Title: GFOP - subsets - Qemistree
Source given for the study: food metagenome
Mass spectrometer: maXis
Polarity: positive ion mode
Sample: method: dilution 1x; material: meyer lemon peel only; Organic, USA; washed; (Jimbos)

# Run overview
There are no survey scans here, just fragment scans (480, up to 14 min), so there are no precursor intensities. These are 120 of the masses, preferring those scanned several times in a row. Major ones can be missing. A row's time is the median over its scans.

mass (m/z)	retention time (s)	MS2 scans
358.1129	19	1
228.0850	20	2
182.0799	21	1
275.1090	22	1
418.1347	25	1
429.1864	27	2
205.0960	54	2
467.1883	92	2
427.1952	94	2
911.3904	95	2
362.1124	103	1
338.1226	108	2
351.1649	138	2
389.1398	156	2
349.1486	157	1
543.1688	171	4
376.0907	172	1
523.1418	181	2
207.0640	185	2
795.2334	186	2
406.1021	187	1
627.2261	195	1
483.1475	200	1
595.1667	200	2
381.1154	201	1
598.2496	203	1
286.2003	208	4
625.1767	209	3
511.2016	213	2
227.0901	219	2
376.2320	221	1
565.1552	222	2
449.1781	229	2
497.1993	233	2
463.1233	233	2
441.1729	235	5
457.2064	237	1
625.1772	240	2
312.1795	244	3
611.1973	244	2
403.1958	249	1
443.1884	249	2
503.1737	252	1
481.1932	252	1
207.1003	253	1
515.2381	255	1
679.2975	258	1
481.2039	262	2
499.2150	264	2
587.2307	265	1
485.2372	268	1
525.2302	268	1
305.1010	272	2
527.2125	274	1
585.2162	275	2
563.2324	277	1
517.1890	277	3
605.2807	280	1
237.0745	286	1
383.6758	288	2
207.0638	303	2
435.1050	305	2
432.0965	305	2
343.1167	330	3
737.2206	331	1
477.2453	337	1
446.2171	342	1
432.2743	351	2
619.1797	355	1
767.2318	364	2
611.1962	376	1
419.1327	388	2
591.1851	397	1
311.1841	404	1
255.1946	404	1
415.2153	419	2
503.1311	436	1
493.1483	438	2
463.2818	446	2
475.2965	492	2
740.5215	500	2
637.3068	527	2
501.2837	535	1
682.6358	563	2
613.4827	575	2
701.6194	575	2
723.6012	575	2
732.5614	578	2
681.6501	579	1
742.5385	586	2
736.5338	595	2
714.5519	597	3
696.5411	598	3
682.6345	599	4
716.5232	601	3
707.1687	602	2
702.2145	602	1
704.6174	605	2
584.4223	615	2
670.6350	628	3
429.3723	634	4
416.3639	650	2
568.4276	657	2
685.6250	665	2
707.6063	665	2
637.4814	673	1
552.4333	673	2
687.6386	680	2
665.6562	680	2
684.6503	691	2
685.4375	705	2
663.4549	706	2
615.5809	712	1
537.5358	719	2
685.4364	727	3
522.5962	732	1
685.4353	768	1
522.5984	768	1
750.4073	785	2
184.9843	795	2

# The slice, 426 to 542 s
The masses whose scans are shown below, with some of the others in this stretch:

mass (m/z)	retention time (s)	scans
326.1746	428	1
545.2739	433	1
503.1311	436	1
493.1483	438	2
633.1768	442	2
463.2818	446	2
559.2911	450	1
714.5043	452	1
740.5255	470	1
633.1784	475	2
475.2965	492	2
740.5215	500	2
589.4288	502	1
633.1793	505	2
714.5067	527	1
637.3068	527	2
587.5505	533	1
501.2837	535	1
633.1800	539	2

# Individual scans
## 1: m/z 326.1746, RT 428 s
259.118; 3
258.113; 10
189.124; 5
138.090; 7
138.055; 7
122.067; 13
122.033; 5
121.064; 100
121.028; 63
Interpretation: Best ion formula, uncertain: C20H24NO3+.
Fragment ions:
  m/z 121.028 C7H5O2+
  m/z 121.064 C8H9O+
  m/z 138.055 C7H8NO2+
  m/z 138.090 C8H12NO+
  m/z 189.124 C13H17O+
  m/z 258.113 C15H16NO3+ (C5H8 lost)

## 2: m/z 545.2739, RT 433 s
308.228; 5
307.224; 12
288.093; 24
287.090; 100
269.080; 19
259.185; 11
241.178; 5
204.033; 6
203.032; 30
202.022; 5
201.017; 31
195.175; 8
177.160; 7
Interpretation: Ion formula C30H41O9+; adduct and structure open.
Fragment ions:
  m/z 195.175 C13H23O+
  m/z 203.032 C11H7O4+
  m/z 241.178 C14H25O3+
  m/z 269.080 C16H13O4+
  m/z 287.090 C16H15O5+
  m/z 307.224 C19H31O3+

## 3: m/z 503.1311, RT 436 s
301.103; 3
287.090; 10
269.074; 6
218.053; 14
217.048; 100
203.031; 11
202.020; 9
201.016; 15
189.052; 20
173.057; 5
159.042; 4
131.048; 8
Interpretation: Best ion formula, uncertain: C28H23O9+.
Possible structures for C28H22O9 [M+H]+ (probability):
  8% COc1c2c(cc3occc13)OC1(C=C2)OC(COc2c3ccoc3cc3oc(=O)ccc23)C(C)(C)O1 (in silico)
  4% COc1c2c(cc3ccoc13)C=CC1(O2)OC(COc2c3ccoc3cc3oc(=O)ccc23)C(C)(C)O1 (in silico)
  88% other
Fragment ions:
  m/z 131.048 C9H7O+
  m/z 173.057 C11H9O2+
  m/z 189.052 C11H9O3+
  m/z 203.031 C11H7O4+
  m/z 217.048 C12H9O4+
  m/z 287.090 C16H15O5+

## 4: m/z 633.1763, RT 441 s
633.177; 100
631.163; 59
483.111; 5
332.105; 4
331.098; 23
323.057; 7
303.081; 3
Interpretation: Tentative formulas, best first: C30H33O15+ 0.32; C28H34NaO15+ 0.15; C25H33N2O17+ 0.08.

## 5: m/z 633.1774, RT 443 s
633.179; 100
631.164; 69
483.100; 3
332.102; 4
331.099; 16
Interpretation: Best ion formula, uncertain: C28H34NaO15+.

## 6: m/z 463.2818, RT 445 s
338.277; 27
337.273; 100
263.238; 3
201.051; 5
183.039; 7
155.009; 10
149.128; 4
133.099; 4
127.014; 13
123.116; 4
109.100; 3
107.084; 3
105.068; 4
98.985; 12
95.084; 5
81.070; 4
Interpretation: Tentatively CCCCCC=CCC=CCCCCCCCC(=O)OCC(O)COP(=O)(O)OCC or a related isomer (C23H43O7P, [M+H]+). Likely class: Glycerophospholipids.
Possible structures for C23H43O7P [M+H]+ (probability):
  41% CCCCCC=CCC=CCCCCCCCC(=O)OCC(O)COP(=O)(O)OCC
  5% CCCCCC=CCC=CCCCCCCCC(=O)OC(CO)COP(=O)(O)OCC (in silico)
  54% other
Fragment ions:
  m/z 81.070 C6H9+
  m/z 95.084 C7H11+
  m/z 98.985 H4O4P+
  m/z 123.116 C9H15+
  m/z 127.014 C2H8O4P+
  m/z 155.009 C3H8O5P+
  m/z 183.039 C5H12O5P+
  m/z 201.051 C5H14O6P+
  m/z 337.273 C21H37O3+

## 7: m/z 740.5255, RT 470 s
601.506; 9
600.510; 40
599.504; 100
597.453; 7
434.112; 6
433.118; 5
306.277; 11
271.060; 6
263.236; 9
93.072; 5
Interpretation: Ion C41H75NO8P+, likely [M+H]+ of C41H74NO8P; structure open. Likely class: Glycerophospholipids.
Fragment ions:
  m/z 263.236 C18H31O+
  m/z 271.060 C15H11O5+
  m/z 306.277 C20H36NO+
  m/z 599.504 C39H67O4+

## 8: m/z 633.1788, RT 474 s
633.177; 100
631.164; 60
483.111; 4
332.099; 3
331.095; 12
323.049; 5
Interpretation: Best ion formula, uncertain: C28H34NaO15+.

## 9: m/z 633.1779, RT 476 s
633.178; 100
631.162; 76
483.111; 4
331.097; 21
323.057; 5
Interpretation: Ion C28H34NaO15+, likely [M+Na]+ of C28H34O15; structure open.

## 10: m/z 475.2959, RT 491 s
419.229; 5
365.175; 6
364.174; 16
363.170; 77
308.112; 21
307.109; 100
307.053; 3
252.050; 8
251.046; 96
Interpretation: Ion C28H44O4P+, likely [M+H]+ of C28H43O4P; structure open. Likely class: Organic phosphoric acids and derivatives.
Fragment ions:
  m/z 307.109 C16H20O4P+
  m/z 363.170 C20H28O4P+
  m/z 419.229 C24H36O4P+ (C4H8 lost)

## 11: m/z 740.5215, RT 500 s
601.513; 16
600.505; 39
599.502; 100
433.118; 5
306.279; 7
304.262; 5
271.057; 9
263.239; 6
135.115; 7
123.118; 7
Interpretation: Fragments are those of a phosphatidylethanolamine. Mass fits PE 36:4, C41H74NO8P, as [M+H]+.
Fragment ions:
  m/z 135.115 C10H15+
  m/z 304.262 C20H34NO+
  m/z 306.279 C20H36NO+
  m/z 599.502 C39H67O4+

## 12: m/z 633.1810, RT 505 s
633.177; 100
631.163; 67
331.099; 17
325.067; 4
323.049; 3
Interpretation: Best ion formula, uncertain: C28H34NaO15+.

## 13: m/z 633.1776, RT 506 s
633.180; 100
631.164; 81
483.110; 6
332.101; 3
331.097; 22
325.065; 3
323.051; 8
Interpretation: Ion formula C28H34NaO15+; adduct and structure open.

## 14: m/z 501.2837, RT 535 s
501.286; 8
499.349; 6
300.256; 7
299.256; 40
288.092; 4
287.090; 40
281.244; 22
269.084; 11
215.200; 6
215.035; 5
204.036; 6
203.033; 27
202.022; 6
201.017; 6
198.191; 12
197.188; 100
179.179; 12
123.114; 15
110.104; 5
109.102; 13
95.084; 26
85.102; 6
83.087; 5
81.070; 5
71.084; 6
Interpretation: Fragments with one fitting formula: 109.102 C8H13+, 85.102 C6H13+, 81.070 C6H9+, 71.084 C5H11+.

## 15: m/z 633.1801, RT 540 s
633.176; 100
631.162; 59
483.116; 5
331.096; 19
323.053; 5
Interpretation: Best ion formula, uncertain: C28H34NaO15+.

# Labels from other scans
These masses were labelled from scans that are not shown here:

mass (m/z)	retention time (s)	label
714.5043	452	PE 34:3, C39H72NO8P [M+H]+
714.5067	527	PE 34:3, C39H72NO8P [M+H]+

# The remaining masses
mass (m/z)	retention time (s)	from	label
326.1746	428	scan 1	tentatively C20H24NO3+
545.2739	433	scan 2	C30H41O9+
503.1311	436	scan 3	tentatively C28H23O9+
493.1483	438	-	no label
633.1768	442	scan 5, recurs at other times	tentatively C28H34NaO15+ (perhaps background, or a peak's tail)
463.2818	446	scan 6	tentatively CCCCCC=CCC=CCCCCCCCC(=O)OCC(O)COP(=O)(O)OCC or an isomer, C23H43O7P [M+H]+
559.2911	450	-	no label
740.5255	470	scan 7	probably C41H74NO8P [M+H]+
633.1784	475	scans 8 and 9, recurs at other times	probably C28H34O15 [M+Na]+ (perhaps background, or a peak's tail)
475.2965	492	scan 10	probably C28H43O4P [M+H]+
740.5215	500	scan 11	PE 36:4, C41H74NO8P [M+H]+
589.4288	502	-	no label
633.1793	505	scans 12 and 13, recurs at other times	tentatively C28H34NaO15+ (perhaps background, or a peak's tail)
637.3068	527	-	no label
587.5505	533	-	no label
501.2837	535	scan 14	no label
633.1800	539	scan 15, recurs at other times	tentatively C28H34NaO15+ (perhaps background, or a peak's tail)